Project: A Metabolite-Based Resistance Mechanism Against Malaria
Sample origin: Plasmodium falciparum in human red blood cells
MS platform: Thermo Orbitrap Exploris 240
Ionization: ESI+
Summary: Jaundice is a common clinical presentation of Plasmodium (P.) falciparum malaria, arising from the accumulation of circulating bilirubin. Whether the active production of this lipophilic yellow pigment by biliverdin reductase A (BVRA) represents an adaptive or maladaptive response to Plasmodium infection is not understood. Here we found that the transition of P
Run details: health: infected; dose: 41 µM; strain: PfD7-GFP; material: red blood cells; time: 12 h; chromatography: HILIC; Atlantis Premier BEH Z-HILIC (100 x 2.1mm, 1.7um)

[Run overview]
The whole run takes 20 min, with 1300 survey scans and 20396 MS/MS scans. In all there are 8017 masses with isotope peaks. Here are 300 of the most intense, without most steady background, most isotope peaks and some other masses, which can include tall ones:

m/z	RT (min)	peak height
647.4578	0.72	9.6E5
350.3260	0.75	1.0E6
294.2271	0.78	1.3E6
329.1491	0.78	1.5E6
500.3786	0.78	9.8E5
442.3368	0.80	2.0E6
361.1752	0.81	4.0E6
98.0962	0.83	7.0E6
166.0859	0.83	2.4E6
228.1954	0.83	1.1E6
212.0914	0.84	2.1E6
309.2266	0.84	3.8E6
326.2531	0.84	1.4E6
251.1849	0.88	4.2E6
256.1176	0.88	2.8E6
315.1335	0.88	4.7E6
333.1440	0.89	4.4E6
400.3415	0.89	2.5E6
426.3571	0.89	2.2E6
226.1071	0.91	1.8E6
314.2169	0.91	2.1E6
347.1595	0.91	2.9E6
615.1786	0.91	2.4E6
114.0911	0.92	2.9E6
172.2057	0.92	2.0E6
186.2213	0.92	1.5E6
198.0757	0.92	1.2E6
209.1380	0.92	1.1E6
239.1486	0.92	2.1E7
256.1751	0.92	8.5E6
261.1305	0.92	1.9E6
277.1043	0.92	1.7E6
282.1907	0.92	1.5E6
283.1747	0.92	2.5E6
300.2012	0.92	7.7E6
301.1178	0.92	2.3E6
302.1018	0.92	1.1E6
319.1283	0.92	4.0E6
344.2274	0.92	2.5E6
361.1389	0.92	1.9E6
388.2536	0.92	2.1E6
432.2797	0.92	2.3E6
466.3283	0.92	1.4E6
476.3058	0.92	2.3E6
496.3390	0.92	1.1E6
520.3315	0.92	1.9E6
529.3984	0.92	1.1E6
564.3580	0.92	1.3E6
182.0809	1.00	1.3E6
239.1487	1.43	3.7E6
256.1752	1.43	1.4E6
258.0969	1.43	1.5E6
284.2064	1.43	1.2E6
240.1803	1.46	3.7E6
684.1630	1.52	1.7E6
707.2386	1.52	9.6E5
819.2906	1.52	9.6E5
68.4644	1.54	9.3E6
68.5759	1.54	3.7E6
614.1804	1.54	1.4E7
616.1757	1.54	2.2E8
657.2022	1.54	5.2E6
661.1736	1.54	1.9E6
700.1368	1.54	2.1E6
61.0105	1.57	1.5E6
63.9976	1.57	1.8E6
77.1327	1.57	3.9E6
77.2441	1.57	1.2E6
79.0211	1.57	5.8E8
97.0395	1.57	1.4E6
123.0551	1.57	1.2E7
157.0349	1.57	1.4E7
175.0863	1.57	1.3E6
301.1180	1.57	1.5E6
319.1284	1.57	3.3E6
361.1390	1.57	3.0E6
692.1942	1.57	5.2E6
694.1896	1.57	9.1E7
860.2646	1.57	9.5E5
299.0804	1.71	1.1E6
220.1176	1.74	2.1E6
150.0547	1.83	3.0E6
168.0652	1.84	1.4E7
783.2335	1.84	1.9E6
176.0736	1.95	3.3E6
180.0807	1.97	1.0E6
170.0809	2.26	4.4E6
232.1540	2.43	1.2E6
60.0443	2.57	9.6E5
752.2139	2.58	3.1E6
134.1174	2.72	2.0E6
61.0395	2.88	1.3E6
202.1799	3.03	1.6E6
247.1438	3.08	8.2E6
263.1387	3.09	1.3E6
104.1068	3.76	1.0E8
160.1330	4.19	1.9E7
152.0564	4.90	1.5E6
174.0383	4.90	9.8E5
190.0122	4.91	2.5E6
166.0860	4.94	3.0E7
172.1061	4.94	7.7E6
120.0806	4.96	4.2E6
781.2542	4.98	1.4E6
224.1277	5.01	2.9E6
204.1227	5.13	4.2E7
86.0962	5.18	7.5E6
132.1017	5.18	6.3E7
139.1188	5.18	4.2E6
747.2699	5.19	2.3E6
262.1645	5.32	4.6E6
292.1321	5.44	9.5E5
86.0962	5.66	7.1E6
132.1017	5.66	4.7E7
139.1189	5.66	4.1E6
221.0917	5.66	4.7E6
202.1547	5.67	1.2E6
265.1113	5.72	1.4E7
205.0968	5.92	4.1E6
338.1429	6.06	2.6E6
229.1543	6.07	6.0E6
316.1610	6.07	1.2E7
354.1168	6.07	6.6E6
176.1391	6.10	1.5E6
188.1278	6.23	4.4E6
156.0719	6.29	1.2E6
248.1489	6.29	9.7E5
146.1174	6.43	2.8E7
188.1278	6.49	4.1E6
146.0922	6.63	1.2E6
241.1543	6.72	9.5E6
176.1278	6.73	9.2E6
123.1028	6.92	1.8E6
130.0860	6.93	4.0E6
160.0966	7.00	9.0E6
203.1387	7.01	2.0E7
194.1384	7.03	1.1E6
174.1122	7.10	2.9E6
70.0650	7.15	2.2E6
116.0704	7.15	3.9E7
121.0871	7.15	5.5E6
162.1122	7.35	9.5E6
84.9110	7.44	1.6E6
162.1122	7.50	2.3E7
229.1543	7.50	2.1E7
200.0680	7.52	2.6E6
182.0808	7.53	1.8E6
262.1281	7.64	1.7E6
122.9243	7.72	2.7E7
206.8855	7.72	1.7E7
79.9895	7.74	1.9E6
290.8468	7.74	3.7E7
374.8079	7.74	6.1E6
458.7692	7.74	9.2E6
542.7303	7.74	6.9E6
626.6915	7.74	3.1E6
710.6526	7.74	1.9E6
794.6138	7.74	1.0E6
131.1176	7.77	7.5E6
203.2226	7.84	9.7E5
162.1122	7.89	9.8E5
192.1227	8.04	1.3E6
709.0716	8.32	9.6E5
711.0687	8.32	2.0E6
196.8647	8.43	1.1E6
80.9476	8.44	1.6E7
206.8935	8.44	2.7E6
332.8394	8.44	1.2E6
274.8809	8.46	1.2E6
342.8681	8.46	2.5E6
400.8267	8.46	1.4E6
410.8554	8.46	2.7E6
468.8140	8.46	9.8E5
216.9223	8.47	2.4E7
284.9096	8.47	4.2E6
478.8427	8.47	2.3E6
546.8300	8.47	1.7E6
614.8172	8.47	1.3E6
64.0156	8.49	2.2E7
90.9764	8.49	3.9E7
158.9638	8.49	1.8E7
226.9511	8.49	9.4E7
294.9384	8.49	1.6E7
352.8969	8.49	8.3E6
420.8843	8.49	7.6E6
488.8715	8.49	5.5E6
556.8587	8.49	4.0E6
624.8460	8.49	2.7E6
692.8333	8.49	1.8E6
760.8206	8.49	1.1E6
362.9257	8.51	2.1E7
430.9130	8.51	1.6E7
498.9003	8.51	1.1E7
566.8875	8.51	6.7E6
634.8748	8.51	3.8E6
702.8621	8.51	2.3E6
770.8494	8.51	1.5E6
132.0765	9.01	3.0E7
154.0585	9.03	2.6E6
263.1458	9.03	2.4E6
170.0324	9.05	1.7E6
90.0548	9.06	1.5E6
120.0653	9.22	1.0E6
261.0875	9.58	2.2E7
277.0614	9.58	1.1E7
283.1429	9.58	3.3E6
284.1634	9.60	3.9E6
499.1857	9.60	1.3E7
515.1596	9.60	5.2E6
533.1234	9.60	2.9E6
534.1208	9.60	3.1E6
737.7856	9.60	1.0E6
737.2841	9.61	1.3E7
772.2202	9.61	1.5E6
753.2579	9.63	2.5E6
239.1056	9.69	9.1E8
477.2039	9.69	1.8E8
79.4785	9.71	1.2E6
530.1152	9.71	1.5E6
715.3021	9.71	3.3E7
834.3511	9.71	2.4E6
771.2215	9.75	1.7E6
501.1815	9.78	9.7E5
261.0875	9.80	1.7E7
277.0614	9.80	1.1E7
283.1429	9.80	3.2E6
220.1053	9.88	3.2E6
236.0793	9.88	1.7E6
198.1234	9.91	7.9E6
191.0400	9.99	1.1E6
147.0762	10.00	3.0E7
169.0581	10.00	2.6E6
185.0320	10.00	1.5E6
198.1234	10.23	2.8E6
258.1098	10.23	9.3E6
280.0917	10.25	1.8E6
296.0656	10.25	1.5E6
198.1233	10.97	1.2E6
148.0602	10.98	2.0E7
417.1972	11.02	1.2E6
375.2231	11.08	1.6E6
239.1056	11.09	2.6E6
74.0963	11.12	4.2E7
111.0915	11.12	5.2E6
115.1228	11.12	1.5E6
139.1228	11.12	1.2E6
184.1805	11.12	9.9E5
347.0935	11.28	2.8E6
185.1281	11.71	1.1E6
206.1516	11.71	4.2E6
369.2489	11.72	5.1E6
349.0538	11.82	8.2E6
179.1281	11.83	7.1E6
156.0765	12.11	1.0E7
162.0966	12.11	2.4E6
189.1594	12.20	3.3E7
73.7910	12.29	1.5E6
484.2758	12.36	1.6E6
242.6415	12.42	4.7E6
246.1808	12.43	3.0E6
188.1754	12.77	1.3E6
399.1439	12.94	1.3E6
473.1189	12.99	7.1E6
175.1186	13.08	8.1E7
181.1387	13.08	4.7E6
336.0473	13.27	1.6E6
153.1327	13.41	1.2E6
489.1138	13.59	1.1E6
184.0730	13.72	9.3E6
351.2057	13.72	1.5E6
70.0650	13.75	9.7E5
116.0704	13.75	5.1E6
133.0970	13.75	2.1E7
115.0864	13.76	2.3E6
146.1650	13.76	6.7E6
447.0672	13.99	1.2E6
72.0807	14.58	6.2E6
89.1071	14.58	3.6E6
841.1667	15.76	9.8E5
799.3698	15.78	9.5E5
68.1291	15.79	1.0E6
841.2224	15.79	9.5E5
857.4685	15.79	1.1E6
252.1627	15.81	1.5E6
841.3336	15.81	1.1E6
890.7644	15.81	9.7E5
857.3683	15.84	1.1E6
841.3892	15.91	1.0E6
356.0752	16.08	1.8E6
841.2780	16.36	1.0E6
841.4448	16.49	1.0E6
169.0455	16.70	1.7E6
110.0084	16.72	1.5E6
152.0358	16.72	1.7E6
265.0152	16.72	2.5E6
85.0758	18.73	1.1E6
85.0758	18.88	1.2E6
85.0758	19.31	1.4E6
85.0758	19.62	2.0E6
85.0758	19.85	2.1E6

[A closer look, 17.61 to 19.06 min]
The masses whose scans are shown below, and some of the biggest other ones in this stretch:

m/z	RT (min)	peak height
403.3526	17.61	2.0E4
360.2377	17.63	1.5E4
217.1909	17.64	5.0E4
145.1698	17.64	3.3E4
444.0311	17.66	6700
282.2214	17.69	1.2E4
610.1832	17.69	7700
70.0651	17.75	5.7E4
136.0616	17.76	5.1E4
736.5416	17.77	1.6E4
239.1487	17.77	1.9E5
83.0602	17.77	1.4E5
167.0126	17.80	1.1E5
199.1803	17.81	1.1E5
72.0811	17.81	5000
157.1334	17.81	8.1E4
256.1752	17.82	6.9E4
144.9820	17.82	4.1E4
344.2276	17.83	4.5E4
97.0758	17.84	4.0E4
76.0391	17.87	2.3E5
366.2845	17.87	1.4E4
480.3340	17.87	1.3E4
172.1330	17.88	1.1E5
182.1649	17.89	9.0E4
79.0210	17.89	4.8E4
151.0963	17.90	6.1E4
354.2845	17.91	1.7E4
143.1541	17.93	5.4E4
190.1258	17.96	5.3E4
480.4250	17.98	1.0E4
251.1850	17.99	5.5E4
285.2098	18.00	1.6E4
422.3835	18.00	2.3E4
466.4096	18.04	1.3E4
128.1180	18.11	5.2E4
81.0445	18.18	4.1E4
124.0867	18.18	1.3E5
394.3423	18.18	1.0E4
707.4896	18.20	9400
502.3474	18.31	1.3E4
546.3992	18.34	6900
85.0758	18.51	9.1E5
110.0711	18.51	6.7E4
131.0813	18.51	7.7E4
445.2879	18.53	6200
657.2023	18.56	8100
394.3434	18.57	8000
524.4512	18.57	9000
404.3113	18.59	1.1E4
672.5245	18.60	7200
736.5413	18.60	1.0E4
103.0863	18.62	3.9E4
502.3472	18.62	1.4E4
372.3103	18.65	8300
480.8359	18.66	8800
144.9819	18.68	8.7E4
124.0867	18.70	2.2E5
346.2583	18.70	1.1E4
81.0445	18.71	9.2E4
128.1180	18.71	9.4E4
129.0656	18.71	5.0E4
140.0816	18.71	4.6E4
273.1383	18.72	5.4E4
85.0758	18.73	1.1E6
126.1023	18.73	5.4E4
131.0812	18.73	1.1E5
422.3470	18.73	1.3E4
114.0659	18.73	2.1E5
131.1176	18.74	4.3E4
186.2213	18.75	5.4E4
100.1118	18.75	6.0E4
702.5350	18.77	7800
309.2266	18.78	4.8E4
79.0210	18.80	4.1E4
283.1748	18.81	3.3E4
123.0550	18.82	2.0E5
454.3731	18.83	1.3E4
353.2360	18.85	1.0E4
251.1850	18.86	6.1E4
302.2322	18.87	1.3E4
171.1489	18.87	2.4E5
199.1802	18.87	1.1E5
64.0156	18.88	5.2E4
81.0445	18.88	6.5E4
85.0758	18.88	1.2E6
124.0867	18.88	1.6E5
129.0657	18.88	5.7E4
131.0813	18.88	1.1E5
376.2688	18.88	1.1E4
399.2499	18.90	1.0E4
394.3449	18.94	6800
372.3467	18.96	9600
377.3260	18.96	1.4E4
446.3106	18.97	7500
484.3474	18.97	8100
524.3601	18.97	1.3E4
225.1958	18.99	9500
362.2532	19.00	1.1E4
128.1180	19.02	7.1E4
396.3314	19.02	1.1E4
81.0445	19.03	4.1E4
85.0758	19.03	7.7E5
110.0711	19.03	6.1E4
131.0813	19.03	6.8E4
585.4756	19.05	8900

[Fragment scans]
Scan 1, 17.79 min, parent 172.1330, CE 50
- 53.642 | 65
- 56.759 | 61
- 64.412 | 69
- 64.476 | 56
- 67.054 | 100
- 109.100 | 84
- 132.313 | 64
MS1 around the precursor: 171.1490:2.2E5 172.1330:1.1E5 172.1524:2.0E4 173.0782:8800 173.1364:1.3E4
The ion is C9H18NO2+. Some main peaks are unassigned, so the spectrum may be mixed.

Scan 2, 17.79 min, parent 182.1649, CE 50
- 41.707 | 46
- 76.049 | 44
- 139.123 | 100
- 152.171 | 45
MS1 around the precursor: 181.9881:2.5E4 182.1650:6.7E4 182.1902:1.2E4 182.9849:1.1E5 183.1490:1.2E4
Tentative composition C10H20N3+. Some main peaks are unassigned, so the spectrum may be mixed.

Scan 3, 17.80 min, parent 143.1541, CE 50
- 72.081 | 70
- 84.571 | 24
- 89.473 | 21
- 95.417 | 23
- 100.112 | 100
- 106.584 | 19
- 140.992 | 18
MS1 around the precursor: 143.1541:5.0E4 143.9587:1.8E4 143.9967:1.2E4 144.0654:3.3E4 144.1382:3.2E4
The ion is C8H19N2+. (p = 0.99).
Peaks:
- m/z 100.112 C6H14N+
- m/z 72.081 C4H10N+

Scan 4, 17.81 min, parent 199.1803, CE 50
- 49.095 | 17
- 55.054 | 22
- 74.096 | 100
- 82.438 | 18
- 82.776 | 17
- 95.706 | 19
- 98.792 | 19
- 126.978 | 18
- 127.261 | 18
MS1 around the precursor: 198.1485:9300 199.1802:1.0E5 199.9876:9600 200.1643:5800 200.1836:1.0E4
Ion C11H23N2O+, likely [M+H]+ of C11H22N2O; structure open. Some main peaks are unassigned, so the spectrum may be mixed.

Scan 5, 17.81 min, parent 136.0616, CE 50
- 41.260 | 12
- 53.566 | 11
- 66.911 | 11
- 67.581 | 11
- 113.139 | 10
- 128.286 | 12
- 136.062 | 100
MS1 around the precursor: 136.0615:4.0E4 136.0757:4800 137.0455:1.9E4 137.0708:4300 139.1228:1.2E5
The ion is C5H6N5+. This scan alone may not settle the call.

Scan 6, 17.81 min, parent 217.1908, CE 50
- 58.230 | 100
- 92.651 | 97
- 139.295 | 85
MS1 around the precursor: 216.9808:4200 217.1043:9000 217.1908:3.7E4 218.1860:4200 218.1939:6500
Tentative composition C11H25N2O2+. Another ion of the same compound would help confirm this. Some main peaks are unassigned, so the spectrum may be mixed.

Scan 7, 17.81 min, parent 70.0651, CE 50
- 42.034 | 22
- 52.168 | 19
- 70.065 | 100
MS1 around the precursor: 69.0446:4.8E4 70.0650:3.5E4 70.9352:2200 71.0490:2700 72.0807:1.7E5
The ion is C4H8N+. May be an in-source fragment. (p = 0.95).
Peaks:
- m/z 70.065 C4H8N+ (precursor)
- m/z 42.034 C2H4N+

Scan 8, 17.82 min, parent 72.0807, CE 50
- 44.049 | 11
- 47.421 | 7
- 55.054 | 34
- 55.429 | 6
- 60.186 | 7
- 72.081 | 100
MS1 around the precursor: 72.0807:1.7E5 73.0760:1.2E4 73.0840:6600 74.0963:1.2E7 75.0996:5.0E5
Ion C4H10N+, likely [M+H]+ of C4H9N; structure open. (p = 0.88).
Peaks:
- m/z 72.081 C4H10N+ (precursor)
- m/z 55.054 C4H7+
- m/z 44.049 C2H6N+
Chance of each structure:
- Pyrrolidine, C1CCNC1 as [M+H]+: 0.22
- 1-aminobutan-2-ol, CCC(O)CN as [M+H-H2O]+: 0.03
- something else: 0.75

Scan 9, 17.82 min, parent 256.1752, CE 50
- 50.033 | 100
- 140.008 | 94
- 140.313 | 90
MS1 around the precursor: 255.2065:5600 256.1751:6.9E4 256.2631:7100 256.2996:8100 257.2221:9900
The ion is C10H26NO6+. Another ion of the same compound would help confirm this. Some main peaks are unassigned, so the spectrum may be mixed.

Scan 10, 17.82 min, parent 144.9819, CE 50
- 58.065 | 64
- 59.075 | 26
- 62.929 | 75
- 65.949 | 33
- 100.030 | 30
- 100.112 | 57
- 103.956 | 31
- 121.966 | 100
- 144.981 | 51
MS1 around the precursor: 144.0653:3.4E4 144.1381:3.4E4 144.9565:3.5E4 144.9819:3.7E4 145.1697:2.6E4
Likely inorganic or metal-containing ion. This scan alone may not settle the call. (p = 0.78) The spectrum may be mixed.

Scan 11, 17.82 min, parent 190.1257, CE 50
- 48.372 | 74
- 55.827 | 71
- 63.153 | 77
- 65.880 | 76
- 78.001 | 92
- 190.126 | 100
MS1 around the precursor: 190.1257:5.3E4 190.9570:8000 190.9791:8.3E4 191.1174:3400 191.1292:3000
The ion is C9H20NOS+. This scan alone may not settle the call. Some main peaks are unassigned, so the spectrum may be mixed.

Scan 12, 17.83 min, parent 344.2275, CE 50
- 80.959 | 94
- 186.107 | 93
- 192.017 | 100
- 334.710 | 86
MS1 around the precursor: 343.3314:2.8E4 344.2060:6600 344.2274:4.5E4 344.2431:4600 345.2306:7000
Tentative composition C14H34NO8+. This scan alone may not settle the call. Some main peaks are unassigned, so the spectrum may be mixed.

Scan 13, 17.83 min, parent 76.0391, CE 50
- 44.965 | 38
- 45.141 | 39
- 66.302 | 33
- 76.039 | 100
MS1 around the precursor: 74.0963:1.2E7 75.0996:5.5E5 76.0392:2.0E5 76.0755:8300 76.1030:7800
Tentative composition C2H6NO2+. This scan alone may not settle the call. Some main peaks are unassigned, so the spectrum may be mixed.

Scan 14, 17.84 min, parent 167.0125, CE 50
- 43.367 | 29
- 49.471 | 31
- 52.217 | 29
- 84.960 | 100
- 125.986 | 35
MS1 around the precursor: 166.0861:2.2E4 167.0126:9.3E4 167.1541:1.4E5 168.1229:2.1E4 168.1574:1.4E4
Likely calcium adduct ion: CaC5H7N2O2+. (p = 0.87) The spectrum may be mixed.

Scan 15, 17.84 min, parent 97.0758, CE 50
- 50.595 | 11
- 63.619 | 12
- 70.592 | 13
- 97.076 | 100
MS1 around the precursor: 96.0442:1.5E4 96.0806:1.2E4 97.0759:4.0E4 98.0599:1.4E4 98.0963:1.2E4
Tentative composition C5H9N2+. May be an in-source fragment.

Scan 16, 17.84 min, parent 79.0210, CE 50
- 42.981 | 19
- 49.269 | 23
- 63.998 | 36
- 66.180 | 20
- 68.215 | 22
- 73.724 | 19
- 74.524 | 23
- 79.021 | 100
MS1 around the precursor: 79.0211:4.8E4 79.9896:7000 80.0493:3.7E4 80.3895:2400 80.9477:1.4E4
The ion is C2H7OS+. This scan alone may not settle the call.

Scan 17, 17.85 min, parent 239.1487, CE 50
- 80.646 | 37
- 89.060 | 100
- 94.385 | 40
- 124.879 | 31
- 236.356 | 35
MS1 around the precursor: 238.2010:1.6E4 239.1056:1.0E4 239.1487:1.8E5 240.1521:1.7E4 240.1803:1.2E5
The ion is C10H23O6+. This scan alone may not settle the call. Some main peaks are unassigned, so the spectrum may be mixed.

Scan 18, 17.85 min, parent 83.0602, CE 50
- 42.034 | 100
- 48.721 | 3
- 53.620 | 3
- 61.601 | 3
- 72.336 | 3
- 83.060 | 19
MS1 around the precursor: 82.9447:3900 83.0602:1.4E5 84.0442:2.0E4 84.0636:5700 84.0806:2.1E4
The ion is C4H7N2+. This scan alone may not settle the call. (p = 0.97).
Peaks:
- m/z 83.060 C4H7N2+ (precursor)
- m/z 42.034 C2H4N+

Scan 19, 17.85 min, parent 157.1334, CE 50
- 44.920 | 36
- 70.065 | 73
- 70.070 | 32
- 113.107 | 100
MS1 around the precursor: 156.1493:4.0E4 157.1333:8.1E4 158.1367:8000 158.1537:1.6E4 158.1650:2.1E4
Ion C8H17N2O+, likely [M+H]+ of C8H16N2O; structure open. (p = 0.76).
Peaks:
- m/z 113.107 C6H13N2+
- m/z 70.065 C4H8N+

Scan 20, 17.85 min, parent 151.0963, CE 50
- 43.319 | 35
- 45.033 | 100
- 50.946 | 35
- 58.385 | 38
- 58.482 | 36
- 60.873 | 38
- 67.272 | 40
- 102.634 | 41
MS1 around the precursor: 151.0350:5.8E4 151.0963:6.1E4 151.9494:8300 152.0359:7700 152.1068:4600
The ion is C6H15O4+. Some main peaks are unassigned, so the spectrum may be mixed. The spectrum may be mixed.

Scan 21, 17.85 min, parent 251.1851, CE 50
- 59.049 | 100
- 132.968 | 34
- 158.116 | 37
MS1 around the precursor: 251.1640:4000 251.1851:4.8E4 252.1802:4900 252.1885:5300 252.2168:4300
Tentative composition C12H27O5+. (p = 0.52).
Peaks:
- m/z 59.049 C3H7O+

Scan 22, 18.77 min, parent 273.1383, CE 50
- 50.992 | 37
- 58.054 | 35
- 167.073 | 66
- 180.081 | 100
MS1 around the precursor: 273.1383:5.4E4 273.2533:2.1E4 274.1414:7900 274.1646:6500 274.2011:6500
Tentative composition C19H17N2+. This scan alone may not settle the call. (p = 0.87).
Peaks:
- m/z 180.081 C13H10N+
- m/z 167.073 C12H9N+•
Chance of each structure for C19H16N2 [M+H]+:
- N,N'-diphenylbenzenecarboximidamide, c1ccc(N=C(Nc2ccccc2)c2ccccc2)cc1: 0.10
- something else: 0.90

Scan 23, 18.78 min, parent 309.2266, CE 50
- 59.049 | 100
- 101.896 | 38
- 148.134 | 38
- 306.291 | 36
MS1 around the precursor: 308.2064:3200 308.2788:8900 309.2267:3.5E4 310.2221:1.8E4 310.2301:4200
Tentative composition C15H33O6+. Some main peaks are unassigned, so the spectrum may be mixed.

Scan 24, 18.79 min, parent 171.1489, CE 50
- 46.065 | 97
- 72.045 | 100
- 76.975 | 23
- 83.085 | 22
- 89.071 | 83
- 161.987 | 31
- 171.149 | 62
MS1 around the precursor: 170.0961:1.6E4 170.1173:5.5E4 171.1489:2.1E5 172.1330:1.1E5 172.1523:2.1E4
[M+H]+ of C9H18N2O, probably 3-Cyclohexyl-1,1-dimethylurea, CN(C)C(=O)NC1CCCCC1. (p = 0.90). Likely class: Organic carbonic acids and derivatives.
Peaks:
- m/z 171.149 C9H19N2O+ (precursor)
- m/z 89.071 C3H9N2O+
- m/z 83.085 C6H11+ (piece *C1CCCCC1)
- m/z 72.045 C3H6NO+
- m/z 46.065 C2H8N+
Chance of each structure for C9H18N2O [M+H]+:
- 3-Cyclohexyl-1,1-dimethylurea, CN(C)C(=O)NC1CCCCC1: 0.90
- something else: 0.10

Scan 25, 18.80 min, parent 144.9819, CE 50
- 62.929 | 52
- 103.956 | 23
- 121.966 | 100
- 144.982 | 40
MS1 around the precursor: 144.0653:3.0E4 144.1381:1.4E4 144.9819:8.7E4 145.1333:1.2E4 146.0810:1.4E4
Likely inorganic or metal-containing ion. (p = 0.80)

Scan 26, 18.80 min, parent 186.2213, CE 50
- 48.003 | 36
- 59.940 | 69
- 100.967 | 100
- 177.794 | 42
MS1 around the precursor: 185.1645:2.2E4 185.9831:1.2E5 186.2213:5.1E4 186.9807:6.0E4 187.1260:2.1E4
The ion is C12H28N+. Some main peaks are unassigned, so the spectrum may be mixed. The spectrum may be mixed.

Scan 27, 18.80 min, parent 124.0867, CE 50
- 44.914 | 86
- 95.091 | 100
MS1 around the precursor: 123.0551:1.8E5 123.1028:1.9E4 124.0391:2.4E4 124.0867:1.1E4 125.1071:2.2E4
The ion is C6H10N3+. This scan alone may not settle the call. The spectrum may be mixed.

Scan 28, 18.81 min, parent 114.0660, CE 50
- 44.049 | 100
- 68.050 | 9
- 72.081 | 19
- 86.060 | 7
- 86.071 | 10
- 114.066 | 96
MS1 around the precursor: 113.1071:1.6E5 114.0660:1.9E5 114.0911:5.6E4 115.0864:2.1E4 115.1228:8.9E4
[M+H]+ of C4H7N3O, probably Creatinine, CN1CC(=O)NC1=N. (p = 0.87). Likely class: Carboxylic acids and derivatives.
Peaks:
- m/z 114.066 C4H8N3O+ (precursor)
- m/z 86.071 C3H8N3+
- m/z 44.049 C2H6N+
Chance of each structure for C4H7N3O [M+H]+:
- Creatinine, CN1CC(=O)NC1=N: 0.87
- something else: 0.13

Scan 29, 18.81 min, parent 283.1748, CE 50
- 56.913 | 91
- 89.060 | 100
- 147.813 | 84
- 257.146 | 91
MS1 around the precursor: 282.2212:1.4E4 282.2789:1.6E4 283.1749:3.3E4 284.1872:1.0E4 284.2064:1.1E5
Tentatively Hexaethylene glycol, OCCOCCOCCOCCOCCOCCO or a related isomer (C12H26O7, [M+H]+). Some main peaks are unassigned, so the spectrum may be mixed.

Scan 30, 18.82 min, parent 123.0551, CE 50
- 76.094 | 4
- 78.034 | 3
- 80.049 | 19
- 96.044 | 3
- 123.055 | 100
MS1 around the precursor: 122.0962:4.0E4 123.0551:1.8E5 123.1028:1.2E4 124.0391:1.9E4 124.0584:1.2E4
[M+H]+ of C6H6N2O; best candidate, uncertain: Nicotinamide, NC(=O)c1cccnc1. (p = 0.70). Likely class: Pyridines and derivatives.
Peaks:
- m/z 123.055 C6H7N2O+ (precursor)
- m/z 96.044 C5H6NO+
- m/z 80.049 C5H6N+
- m/z 78.034 C5H4N+
Chance of each structure for C6H6N2O [M+H]+:
- Nicotinamide, NC(=O)c1cccnc1: 0.70
- something else: 0.30

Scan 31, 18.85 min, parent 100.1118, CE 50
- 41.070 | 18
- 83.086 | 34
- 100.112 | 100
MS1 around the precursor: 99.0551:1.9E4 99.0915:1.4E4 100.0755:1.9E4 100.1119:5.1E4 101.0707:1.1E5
The ion is C6H14N+. This scan alone may not settle the call. (p = 0.98).
Peaks:
- m/z 100.112 C6H14N+ (precursor)
- m/z 83.086 C6H11+

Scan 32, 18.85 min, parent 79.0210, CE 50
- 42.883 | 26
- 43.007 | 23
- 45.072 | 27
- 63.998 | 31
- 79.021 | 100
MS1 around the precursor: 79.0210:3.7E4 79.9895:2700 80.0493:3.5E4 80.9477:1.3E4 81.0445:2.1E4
Tentative composition C2H7OS+.

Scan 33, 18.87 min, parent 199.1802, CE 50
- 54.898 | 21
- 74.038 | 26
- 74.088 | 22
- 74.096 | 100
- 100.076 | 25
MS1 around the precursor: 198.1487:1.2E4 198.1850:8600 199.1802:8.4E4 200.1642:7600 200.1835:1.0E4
Ion C11H23N2O+, likely [M+H]+ of C11H22N2O; structure open. (p = 0.73). Likely class: Organic carbonic acids and derivatives.
Peaks:
- m/z 100.076 C5H10NO+
- m/z 74.096 C4H12N+
Chance of each structure for C11H22N2O [M+H]+:
- 3-cyclohexyl-1,1-diethylurea, CCN(CC)C(=O)NC1CCCCC1: 0.37
- something else: 0.63

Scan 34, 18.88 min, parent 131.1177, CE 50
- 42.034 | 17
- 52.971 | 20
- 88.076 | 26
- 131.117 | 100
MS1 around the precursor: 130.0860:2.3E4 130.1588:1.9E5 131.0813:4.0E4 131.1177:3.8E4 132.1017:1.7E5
Ion C6H15N2O+, likely [M+H]+ of C6H14N2O; structure open. (p = 0.87) The spectrum may be mixed.
Peaks:
- m/z 131.117 C6H15N2O+ (precursor)
- m/z 88.076 C4H10NO+
- m/z 42.034 C2H4N+

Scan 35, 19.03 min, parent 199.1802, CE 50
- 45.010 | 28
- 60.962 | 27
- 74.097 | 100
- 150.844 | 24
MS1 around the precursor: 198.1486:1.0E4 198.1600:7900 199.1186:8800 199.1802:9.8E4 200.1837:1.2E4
Tentative composition C11H23N2O+. (p = 0.75).
Peaks:
- m/z 74.097 C4H12N+

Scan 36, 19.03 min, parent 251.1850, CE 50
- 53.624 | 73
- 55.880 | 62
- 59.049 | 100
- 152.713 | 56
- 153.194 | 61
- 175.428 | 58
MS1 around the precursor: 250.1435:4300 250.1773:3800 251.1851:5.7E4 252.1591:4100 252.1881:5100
The ion is C12H27O5+. This scan alone may not settle the call. Some main peaks are unassigned, so the spectrum may be mixed.

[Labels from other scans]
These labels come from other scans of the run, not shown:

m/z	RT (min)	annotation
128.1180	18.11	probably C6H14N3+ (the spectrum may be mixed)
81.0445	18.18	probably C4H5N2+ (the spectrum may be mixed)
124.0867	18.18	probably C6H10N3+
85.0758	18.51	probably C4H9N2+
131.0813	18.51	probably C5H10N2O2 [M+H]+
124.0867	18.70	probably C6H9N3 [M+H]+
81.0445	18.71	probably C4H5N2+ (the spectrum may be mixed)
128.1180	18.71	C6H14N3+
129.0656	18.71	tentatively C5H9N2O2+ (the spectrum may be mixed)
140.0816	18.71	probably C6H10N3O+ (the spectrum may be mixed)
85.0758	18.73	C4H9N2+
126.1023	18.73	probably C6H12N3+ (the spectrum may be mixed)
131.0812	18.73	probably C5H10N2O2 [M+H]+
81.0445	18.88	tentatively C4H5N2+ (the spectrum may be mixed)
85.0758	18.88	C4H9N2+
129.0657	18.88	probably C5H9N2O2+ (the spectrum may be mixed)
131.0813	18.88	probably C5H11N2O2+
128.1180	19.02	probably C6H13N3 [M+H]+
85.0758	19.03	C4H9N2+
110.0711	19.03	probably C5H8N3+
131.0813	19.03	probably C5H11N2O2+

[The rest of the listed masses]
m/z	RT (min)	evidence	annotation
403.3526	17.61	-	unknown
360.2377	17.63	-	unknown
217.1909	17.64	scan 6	tentatively C11H25N2O2+ (the spectrum may be mixed)
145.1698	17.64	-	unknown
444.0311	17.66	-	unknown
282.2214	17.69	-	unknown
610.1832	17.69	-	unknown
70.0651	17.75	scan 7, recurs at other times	probably C4H8N+ (perhaps background, or a peak's tail)
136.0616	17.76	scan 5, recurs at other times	probably C5H6N5+ (perhaps background, or a peak's tail)
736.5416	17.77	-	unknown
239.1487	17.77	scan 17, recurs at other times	probably C10H23O6+ (the spectrum may be mixed) (perhaps background, or a peak's tail)
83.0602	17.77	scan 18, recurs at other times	probably C4H7N2+ (perhaps background, or a peak's tail)
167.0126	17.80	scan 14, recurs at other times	probably a calcium adduct ion (perhaps background, or a peak's tail)
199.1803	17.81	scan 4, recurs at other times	probably C11H22N2O [M+H]+ (the spectrum may be mixed) (perhaps background, or a peak's tail)
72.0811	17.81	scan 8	probably C4H9N [M+H]+
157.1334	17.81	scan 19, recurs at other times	probably C8H16N2O [M+H]+ (perhaps background, or a peak's tail)
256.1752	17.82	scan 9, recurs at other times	probably C10H26NO6+ (the spectrum may be mixed) (perhaps background, or a peak's tail)
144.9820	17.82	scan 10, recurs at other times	probably an inorganic or metal-containing ion (perhaps background, or a peak's tail)
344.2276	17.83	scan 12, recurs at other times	tentatively C14H34NO8+ (the spectrum may be mixed) (perhaps background, or a peak's tail)
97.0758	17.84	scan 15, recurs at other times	tentatively C5H9N2+ (perhaps background, or a peak's tail)
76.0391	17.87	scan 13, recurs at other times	tentatively C2H6NO2+ (the spectrum may be mixed) (perhaps background, or a peak's tail)
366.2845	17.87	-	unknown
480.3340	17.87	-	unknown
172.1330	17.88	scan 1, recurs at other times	probably C9H18NO2+ (the spectrum may be mixed) (perhaps background, or a peak's tail)
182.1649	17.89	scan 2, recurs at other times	tentatively C10H20N3+ (the spectrum may be mixed) (perhaps background, or a peak's tail)
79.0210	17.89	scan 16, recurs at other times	probably C2H7OS+ (perhaps background, or a peak's tail)
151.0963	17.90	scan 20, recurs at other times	probably C6H15O4+ (the spectrum may be mixed) (perhaps background, or a peak's tail)
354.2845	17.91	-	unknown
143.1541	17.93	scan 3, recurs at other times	C8H19N2+ (perhaps background, or a peak's tail)
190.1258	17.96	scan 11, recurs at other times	probably C9H20NOS+ (the spectrum may be mixed) (perhaps background, or a peak's tail)
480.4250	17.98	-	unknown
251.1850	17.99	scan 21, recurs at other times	tentatively C12H27O5+ (perhaps background, or a peak's tail)
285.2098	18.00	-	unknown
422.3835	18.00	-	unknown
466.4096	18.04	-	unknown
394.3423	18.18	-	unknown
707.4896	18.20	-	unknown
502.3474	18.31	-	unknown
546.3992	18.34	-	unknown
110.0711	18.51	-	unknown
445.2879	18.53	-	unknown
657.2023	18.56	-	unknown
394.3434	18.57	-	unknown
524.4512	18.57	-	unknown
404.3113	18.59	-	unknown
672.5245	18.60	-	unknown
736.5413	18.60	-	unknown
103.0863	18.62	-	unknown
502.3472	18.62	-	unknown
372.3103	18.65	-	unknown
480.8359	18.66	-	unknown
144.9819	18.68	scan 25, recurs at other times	probably an inorganic or metal-containing ion (perhaps background, or a peak's tail)
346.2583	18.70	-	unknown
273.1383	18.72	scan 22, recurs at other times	tentatively C19H17N2+ (perhaps background, or a peak's tail)
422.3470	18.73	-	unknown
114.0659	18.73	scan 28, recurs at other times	likely Creatinine, C4H7N3O [M+H]+ (perhaps background, or a peak's tail)
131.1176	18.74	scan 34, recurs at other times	probably C6H14N2O [M+H]+ (the spectrum may be mixed) (perhaps background, or a peak's tail)
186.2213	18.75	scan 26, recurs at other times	probably C12H28N+ (the spectrum may be mixed) (perhaps background, or a peak's tail)
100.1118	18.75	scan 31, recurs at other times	probably C6H14N+ (perhaps background, or a peak's tail)
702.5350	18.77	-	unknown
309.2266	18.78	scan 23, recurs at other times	tentatively C15H33O6+ (the spectrum may be mixed) (perhaps background, or a peak's tail)
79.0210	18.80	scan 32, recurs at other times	tentatively C2H7OS+ (perhaps background, or a peak's tail)
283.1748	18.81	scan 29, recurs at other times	tentatively Hexaethylene glycol or an isomer, C12H26O7 [M+H]+ (the spectrum may be mixed), usually a lab contaminant (perhaps background, or a peak's tail)
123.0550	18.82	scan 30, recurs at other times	tentatively Nicotinamide, C6H6N2O [M+H]+ (perhaps background, or a peak's tail)
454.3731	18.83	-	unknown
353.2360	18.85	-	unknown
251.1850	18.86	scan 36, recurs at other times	probably C12H27O5+ (the spectrum may be mixed) (perhaps background, or a peak's tail)
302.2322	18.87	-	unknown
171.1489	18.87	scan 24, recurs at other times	likely 3-Cyclohexyl-1,1-dimethylurea, C9H18N2O [M+H]+ (perhaps background, or a peak's tail)
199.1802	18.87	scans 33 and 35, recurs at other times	probably C11H22N2O [M+H]+ (perhaps background, or a peak's tail)
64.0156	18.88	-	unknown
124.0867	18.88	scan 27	probably C6H10N3+ (the spectrum may be mixed)
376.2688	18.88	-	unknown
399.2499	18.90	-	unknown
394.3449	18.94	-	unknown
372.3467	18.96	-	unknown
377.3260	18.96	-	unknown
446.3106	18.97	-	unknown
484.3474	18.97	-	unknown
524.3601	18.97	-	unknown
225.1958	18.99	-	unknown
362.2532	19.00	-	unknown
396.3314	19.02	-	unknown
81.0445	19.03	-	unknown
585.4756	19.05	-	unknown